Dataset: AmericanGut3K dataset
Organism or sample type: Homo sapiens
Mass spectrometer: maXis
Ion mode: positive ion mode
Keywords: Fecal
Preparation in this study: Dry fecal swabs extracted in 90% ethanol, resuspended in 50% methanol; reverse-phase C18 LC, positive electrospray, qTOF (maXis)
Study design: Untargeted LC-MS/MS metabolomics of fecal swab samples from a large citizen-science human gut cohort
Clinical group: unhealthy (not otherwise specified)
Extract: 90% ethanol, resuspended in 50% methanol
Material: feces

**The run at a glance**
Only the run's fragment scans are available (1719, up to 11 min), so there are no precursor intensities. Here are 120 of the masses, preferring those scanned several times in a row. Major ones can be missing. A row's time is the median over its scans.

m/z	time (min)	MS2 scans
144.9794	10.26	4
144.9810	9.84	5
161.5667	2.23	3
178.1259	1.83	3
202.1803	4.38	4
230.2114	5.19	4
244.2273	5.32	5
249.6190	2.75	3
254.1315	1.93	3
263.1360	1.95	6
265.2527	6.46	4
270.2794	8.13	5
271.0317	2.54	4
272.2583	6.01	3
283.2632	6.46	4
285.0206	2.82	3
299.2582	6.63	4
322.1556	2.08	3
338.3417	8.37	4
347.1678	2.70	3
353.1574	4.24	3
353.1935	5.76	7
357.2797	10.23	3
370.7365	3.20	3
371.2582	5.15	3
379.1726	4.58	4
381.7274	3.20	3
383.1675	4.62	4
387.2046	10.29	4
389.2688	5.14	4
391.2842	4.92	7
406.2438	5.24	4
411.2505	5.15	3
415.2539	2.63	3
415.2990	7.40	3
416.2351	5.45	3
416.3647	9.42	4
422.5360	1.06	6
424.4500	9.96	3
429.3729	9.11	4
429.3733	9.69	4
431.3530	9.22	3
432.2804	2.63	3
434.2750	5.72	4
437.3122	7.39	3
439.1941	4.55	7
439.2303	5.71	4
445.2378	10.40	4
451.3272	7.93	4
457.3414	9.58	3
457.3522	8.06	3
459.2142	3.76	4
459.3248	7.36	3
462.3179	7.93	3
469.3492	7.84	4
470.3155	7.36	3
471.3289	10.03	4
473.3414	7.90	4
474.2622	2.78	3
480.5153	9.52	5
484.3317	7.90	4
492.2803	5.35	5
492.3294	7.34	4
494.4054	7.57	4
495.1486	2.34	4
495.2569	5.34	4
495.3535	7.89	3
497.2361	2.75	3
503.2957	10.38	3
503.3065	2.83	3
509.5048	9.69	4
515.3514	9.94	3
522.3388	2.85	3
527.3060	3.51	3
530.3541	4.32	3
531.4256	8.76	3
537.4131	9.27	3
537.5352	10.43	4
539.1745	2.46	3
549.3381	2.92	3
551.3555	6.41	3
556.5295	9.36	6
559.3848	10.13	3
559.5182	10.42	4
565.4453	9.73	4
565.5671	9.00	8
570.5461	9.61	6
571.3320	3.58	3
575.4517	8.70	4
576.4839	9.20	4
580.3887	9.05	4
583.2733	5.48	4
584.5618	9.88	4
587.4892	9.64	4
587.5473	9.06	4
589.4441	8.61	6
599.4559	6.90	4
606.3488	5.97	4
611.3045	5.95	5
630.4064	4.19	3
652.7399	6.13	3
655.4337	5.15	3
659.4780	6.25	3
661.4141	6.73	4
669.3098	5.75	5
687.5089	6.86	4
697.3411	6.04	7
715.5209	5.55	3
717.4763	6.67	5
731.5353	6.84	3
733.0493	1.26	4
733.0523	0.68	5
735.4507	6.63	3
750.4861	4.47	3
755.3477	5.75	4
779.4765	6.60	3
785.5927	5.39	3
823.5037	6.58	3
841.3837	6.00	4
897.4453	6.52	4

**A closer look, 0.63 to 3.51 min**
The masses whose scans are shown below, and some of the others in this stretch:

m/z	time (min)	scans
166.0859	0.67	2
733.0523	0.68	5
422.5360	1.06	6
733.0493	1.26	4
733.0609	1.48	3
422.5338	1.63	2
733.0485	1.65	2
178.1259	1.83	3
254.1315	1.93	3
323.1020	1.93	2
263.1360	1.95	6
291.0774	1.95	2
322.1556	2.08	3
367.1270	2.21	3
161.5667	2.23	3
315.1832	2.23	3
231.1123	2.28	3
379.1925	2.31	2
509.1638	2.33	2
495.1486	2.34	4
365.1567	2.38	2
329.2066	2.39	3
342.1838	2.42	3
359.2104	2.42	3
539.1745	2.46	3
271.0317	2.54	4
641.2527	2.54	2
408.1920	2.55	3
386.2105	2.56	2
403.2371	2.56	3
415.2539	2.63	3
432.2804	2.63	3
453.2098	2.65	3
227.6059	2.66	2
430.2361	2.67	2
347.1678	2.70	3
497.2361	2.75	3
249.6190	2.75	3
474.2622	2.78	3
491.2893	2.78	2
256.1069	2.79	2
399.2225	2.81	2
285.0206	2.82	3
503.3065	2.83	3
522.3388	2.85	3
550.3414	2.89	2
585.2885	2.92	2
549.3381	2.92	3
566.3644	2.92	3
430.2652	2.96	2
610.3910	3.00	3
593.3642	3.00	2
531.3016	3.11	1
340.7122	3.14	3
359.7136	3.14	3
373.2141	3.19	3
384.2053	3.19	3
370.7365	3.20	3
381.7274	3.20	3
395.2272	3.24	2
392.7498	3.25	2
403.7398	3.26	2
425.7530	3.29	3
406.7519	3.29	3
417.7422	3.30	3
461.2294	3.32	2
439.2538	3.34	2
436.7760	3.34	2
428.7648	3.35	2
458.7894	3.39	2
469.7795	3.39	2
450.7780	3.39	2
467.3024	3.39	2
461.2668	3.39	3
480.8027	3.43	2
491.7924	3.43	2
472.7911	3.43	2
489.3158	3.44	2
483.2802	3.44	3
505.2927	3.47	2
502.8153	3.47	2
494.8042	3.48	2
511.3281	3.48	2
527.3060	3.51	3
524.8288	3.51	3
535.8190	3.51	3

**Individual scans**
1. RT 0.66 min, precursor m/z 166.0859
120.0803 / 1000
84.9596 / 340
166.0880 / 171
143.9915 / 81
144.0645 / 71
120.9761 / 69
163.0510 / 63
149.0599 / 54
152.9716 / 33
Tentatively Phenylalanine, NC(Cc1ccccc1)C(=O)O (C9H11NO2, [M+H]+). A better scan would help confirm this.
Peaks: m/z 149.0599 C9H9O2+; m/z 120.0803 C8H10N+
Structure candidates for C9H11NO2 [M+H]+, most likely first: Phenylalanine, NC(Cc1ccccc1)C(=O)O 69%; other 31%

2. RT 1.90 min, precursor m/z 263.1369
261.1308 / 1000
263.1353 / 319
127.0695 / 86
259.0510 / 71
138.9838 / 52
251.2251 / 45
Ion formula probably C12H20N2NaO3+. Another ion of the same compound would help confirm this.

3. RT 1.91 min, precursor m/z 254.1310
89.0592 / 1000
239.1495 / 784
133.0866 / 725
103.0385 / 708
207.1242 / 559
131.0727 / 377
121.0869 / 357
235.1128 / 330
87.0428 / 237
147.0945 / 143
Reads as magnesium adduct ion (MgC8H21N3O3Na+).

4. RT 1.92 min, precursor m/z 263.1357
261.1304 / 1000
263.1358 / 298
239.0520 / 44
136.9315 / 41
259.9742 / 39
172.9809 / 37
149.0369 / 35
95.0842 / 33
Ion formula probably C12H20N2NaO3+. Another ion of the same compound would help confirm this.

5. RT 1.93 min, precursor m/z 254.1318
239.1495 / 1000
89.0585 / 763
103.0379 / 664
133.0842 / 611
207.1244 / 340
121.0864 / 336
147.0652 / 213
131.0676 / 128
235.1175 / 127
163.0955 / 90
Reads as magnesium adduct ion (MgC8H21N3O3Na+).

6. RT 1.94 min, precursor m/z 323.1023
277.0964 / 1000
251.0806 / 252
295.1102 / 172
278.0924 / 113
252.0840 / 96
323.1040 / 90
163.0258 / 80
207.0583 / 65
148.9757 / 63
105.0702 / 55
Likely formula C18H14N2O4 ([M+H]+, ion C18H15N2O4+). A better scan would help confirm this.
Peaks: m/z 323.1040 C18H15N2O4+ (precursor); m/z 277.0964 C17H13N2O2+; m/z 251.0806 C15H11N2O2+; m/z 105.0702 C8H9+

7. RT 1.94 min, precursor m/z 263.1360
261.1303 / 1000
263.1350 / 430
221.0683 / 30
Ion formula probably C12H20N2NaO3+. Another ion of the same compound would help confirm this.

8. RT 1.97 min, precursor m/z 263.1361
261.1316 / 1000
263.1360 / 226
Ion formula probably C12H20N2NaO3+. Another ion of the same compound would help confirm this.

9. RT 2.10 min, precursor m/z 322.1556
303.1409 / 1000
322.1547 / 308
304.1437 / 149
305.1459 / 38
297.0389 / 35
Ion formula probably C19H20N3O2+. A better scan would help confirm this.

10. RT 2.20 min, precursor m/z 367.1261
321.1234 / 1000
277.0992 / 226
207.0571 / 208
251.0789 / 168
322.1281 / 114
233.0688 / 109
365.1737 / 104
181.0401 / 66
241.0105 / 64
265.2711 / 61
Ion formula probably C20H19N2O5+. A better scan would help confirm this.
Peaks: m/z 321.1234 C19H17N2O3+; m/z 251.0789 C12H13NO5+•; m/z 233.0688 C12H11NO4+•

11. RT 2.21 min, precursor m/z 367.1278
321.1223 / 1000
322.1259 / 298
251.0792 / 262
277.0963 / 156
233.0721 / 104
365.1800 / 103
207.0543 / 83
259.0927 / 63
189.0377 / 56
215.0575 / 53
Likely formula C20H18N2O5 ([M+H]+, ion C20H19N2O5+). A better scan would help confirm this.
Peaks: m/z 321.1223 C19H17N2O3+; m/z 277.0963 C17H13N2O2+; m/z 251.0792 C12H13NO5+•; m/z 207.0543 C13H7N2O+

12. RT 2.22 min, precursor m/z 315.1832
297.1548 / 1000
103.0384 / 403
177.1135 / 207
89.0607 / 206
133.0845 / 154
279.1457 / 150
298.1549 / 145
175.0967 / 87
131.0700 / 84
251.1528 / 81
Reads as magnesium adduct ion (MgC15H31O3S+).

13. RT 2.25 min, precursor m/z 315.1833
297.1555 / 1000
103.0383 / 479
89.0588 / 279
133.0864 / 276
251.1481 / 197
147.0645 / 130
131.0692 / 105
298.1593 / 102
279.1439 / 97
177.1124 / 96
Reads as magnesium adduct ion (MgC15H31O3S+).

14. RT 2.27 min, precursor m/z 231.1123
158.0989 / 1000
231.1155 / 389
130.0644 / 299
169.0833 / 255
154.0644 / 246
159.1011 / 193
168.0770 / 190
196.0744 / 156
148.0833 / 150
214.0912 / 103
Likely formula C13H14N2O2 ([M+H]+, ion C13H15N2O2+). Much of the strong signal is not assigned to this ion.

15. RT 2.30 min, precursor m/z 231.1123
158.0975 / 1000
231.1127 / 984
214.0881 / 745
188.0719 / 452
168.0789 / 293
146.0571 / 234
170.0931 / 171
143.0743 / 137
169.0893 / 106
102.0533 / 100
The ion is C13H15N2O2+. A better scan would help confirm this.

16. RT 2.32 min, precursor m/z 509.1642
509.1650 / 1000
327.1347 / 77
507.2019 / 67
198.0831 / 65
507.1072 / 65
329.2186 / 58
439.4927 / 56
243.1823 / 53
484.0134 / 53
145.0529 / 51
Ion formula probably C22H30NaO12+. A better scan would help confirm this.

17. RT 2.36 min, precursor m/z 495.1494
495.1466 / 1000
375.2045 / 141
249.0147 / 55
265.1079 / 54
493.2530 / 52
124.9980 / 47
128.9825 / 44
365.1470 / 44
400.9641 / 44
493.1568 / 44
Unknown.

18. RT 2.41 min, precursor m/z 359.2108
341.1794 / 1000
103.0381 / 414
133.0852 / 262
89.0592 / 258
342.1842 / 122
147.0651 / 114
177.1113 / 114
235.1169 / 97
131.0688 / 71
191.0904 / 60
Reads as magnesium adduct ion (MgC17H35O4S+).

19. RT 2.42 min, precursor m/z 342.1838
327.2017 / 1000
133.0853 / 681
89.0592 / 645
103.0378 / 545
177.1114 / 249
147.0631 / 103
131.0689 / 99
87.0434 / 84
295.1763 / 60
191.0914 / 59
Reads as magnesium adduct ion (MgC18H28N3S+).

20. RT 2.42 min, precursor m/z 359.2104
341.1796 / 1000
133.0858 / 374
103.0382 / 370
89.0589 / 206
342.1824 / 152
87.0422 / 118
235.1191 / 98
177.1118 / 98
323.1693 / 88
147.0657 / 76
Reads as magnesium adduct ion (MgC17H35O4S+).

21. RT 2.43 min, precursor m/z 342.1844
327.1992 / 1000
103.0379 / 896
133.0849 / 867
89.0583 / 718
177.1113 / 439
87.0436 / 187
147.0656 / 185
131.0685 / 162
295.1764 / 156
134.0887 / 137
Reads as magnesium adduct ion (MgC18H28N3S+).

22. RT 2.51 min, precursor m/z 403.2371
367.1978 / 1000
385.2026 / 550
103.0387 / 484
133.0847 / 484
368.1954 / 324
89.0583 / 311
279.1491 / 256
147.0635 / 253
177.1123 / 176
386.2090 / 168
Reads as magnesium adduct ion (MgC14H36N4O6Na+). A better scan would help confirm this.

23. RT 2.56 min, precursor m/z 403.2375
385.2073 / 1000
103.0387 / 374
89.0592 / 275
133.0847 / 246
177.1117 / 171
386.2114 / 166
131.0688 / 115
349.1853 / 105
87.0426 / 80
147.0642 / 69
Reads as magnesium adduct ion (MgC14H36N4O6Na+).

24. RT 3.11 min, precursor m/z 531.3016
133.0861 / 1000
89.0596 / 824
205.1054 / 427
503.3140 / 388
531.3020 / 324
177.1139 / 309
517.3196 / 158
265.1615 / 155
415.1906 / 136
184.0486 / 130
The ion is C23H47O13+.
Peaks: m/z 531.3020 C23H47O13+ (precursor); m/z 205.1054 C9H17O5+; m/z 133.0861 C6H13O3+; m/z 89.0596 C4H9O2+
Structure candidates for C23H46O13 [M+H]+, most likely first: O=C(O)CCOCCOCCOCCOCCOCCOCCOCCOCCOCCOCCO 31%; COC(=O)COCCOCCOCCOCCOCCOCCOCCOCCOCCOCCO 8%; CC(OCCOCCOCCOCCOCCOCCOCCOCCOCCOCCO)C(=O)O 7%; other 54%

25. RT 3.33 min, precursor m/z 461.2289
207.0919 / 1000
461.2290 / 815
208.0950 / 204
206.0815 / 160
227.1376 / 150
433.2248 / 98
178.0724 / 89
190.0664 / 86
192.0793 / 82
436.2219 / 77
Likely formula C25H28N6O3 ([M+H]+, ion C25H29N6O3+). Likely class: Benzene and substituted derivatives.
Peaks: m/z 461.2290 C25H29N6O3+ (precursor); m/z 227.1376 C11H19N2O3+; m/z 207.0919 C14H11N2+; m/z 206.0815 C11H12NO3+; m/z 192.0793 C14H10N+; m/z 178.0724 C7H8N5O+
Structure candidates for C25H28N6O3 [M+H]+, most likely first: CC(O)CCC1=NC2(CCC(O)C2)C(=O)N1Cc1ccc(-c2ccccc2-c2nn[nH]n2)cc1 22%; other 78%

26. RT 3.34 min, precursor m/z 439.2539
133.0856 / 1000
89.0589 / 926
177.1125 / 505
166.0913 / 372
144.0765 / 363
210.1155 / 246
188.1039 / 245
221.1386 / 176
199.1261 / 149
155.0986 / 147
Low-mass fragments fit 89.0589 C4H9O2+.

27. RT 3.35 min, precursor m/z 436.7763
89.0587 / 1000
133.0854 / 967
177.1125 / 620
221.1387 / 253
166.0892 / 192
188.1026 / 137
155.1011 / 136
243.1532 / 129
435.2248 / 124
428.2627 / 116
Low-mass fragments fit 89.0587 C4H9O2+.

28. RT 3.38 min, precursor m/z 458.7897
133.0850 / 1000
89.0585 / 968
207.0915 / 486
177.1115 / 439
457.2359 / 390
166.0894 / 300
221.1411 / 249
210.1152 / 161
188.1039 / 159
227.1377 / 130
Low-mass fragments fit 89.0585 C4H9O2+.

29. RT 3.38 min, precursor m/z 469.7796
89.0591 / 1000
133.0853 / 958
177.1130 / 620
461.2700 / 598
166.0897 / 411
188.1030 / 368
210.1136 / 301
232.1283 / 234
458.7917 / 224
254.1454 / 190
Low-mass fragments fit 89.0591 C4H9O2+.

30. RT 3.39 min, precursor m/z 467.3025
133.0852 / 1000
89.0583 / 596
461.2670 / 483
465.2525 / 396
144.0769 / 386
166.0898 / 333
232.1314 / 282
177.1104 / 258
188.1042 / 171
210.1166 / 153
Ion formula probably C26H43O7+. A better scan would help confirm this.

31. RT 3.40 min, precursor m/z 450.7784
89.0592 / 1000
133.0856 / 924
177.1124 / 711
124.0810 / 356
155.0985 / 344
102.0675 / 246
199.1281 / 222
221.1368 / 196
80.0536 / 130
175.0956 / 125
Low-mass fragments fit 89.0592 C4H9O2+.

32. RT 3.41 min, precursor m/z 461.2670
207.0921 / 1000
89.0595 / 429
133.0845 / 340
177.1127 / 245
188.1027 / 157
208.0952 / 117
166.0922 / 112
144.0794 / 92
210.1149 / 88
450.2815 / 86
Ion formula probably C26H33N6O2+.
Peaks: m/z 207.0921 C14H11N2+
Structure candidates for C26H32N6O2 [M+H]+, most likely first: CCCCC(=O)N(Cc1ccc(-c2ccccc2-c2nn[nH]n2)cc1)CC1(C(N)=O)CCCC1 (in silico) 11%; CCCc1nc(C(C)(C)O)c(C(C)(C)O)n1Cc1ccc(-c2ccccc2-c2nn[nH]n2)cc1 3%; other 86%

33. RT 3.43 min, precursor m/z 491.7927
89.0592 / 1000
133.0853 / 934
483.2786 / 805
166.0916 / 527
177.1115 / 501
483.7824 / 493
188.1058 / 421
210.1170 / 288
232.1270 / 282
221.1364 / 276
Low-mass fragments fit 89.0592 C4H9O2+.

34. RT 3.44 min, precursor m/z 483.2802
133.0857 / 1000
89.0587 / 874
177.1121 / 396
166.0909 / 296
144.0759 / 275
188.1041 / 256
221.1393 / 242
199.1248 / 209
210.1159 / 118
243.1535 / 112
Ion formula probably C22H43O11+. Another ion of the same compound would help confirm this.
Peaks: m/z 221.1393 C10H21O5+; m/z 177.1121 C8H17O4+; m/z 133.0857 C6H13O3+; m/z 89.0587 C4H9O2+

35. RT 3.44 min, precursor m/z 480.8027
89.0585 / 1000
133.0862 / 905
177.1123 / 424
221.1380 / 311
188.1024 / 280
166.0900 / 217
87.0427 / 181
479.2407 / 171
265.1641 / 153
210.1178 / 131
Low-mass fragments fit 133.0862 C6H13O3+, 89.0585 C4H9O2+.

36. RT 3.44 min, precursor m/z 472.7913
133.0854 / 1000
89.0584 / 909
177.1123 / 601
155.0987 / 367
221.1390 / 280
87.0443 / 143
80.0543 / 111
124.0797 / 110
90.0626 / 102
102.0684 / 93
Low-mass fragments fit 87.0443 C4H7O2+.

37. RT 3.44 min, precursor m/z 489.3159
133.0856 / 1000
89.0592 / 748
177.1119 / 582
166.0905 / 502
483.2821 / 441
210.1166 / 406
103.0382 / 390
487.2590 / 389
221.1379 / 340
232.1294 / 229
Low-mass fragments fit 103.0382 C4H7O3+, 89.0592 C4H9O2+.

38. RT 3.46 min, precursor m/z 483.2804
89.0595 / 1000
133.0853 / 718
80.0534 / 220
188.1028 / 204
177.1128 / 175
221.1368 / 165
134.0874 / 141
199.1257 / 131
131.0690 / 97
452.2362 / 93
Ion formula probably C22H43O11+. Another ion of the same compound would help confirm this.
Peaks: m/z 221.1368 C10H21O5+; m/z 177.1128 C8H17O4+; m/z 133.0853 C6H13O3+; m/z 131.0690 C6H11O3+; m/z 89.0595 C4H9O2+

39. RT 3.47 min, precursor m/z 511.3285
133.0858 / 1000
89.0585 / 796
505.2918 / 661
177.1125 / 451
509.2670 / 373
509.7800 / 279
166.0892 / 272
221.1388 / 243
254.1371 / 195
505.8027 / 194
Ion formula probably C28H47O8+. A better scan would help confirm this.

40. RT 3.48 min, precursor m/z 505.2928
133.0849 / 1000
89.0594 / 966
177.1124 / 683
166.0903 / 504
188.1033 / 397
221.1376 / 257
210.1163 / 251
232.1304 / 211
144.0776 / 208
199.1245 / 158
Low-mass fragments fit 89.0594 C4H9O2+.

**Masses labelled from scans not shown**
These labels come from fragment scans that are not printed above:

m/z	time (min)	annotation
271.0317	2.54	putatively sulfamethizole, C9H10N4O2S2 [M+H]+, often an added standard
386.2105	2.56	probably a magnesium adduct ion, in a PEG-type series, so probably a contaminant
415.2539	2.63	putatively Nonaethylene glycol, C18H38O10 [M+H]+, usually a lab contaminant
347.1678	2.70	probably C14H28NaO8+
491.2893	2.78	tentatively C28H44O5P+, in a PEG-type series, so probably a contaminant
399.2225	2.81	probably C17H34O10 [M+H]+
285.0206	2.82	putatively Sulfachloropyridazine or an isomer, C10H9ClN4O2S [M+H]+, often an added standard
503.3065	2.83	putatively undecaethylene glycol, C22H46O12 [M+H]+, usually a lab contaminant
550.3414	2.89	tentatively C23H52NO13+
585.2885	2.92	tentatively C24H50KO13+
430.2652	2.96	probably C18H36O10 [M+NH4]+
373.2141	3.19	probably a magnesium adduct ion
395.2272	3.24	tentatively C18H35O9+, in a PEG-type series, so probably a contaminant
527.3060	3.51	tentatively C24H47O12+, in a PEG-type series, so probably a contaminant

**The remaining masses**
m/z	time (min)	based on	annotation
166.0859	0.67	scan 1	tentatively Phenylalanine, C9H11NO2 [M+H]+
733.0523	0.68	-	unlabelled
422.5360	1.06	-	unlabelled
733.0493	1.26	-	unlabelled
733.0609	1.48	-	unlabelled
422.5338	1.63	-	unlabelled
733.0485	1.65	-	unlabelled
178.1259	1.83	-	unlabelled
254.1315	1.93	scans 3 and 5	probably a magnesium adduct ion
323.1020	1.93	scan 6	probably C18H14N2O4 [M+H]+
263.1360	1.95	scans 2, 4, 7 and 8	tentatively C12H20N2NaO3+
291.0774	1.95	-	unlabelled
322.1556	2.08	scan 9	tentatively C19H20N3O2+
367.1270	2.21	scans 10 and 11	probably C20H18N2O5 [M+H]+
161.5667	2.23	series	probably a PEG-type polymer or detergent, one of a series with steps of C2H4O
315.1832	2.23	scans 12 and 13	probably a magnesium adduct ion, in a PEG-type series, so probably a contaminant
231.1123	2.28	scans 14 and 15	probably C13H14N2O2 [M+H]+ (the spectrum may be mixed)
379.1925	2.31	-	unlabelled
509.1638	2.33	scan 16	tentatively C22H30NaO12+
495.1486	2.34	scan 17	unlabelled
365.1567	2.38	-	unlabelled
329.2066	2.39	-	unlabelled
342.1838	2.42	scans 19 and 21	probably a magnesium adduct ion, in a PEG-type series, so probably a contaminant
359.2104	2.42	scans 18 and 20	probably a magnesium adduct ion, in a PEG-type series, so probably a contaminant
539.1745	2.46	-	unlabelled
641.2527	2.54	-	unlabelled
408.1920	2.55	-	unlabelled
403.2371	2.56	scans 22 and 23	probably a magnesium adduct ion, in a PEG-type series, so probably a contaminant
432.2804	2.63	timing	probably [M+NH4]+ of the molecule that gives 415.2539 (putatively Nonaethylene glycol), usually a lab contaminant
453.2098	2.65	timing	probably [M+K]+ of the molecule that gives 415.2539 (putatively Nonaethylene glycol), usually a lab contaminant
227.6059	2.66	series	probably a PEG-type polymer or detergent, one of a series with steps of C2H4O
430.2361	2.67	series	probably a PEG-type polymer or detergent, one of a series with steps of C2H4O
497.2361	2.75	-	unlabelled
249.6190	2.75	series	probably a PEG-type polymer or detergent, one of a series with steps of C2H4O
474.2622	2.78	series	probably a PEG-type polymer or detergent, one of a series with steps of C2H4O
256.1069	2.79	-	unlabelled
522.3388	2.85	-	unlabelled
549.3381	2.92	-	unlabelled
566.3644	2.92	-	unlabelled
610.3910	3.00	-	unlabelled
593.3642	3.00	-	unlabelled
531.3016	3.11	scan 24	C23H47O13+
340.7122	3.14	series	probably a PEG-type polymer or detergent, one of a series with steps of C2H4O
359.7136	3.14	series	probably a PEG-type polymer or detergent, one of a series with steps of C2H4O
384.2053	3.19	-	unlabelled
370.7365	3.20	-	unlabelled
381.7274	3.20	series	probably a PEG-type polymer or detergent, one of a series with steps of C2H4O
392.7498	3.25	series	probably a PEG-type polymer or detergent, one of a series with steps of C2H4O
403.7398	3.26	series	probably a PEG-type polymer or detergent, one of a series with steps of C2H4O
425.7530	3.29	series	probably a PEG-type polymer or detergent, one of a series with steps of C2H4O
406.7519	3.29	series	probably a PEG-type polymer or detergent, one of a series with steps of C2H4O
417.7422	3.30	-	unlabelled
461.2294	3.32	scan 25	probably C25H28N6O3 [M+H]+
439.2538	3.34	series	probably a PEG-type polymer or detergent, one of a series with steps of C2H4O
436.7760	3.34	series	probably a PEG-type polymer or detergent, one of a series with steps of C2H4O
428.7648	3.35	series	probably a PEG-type polymer or detergent, one of a series with steps of C2H4O
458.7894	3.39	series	probably a PEG-type polymer or detergent, one of a series with steps of C2H4O
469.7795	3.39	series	probably a PEG-type polymer or detergent, one of a series with steps of C2H4O
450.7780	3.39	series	probably a PEG-type polymer or detergent, one of a series with steps of C2H4O
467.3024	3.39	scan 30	tentatively C26H43O7+, in a PEG-type series, so probably a contaminant
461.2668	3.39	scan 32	tentatively C26H33N6O2+
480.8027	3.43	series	probably a PEG-type polymer or detergent, one of a series with steps of C2H4O
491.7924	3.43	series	probably a PEG-type polymer or detergent, one of a series with steps of C2H4O
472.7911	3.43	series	probably a PEG-type polymer or detergent, one of a series with steps of C2H4O
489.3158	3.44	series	probably a PEG-type polymer or detergent, one of a series with steps of C2H4O
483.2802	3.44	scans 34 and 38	tentatively C22H43O11+, in a PEG-type series, so probably a contaminant
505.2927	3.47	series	probably a PEG-type polymer or detergent, one of a series with steps of C2H4O
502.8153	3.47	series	probably a PEG-type polymer or detergent, one of a series with steps of C2H4O
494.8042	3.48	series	probably a PEG-type polymer or detergent, one of a series with steps of C2H4O
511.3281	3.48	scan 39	tentatively C28H47O8+, in a PEG-type series, so probably a contaminant
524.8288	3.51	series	probably a PEG-type polymer or detergent, one of a series with steps of C2H4O
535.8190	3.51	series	probably a PEG-type polymer or detergent, one of a series with steps of C2H4O

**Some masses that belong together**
- At 2.63 min, 3 masses probably come from one molecule, putatively Nonaethylene glycol (C18H38O10), usually a lab contaminant: 415.2539 [M+H]+, 432.2804 [M+NH4]+ and 453.2098 [M+K]+.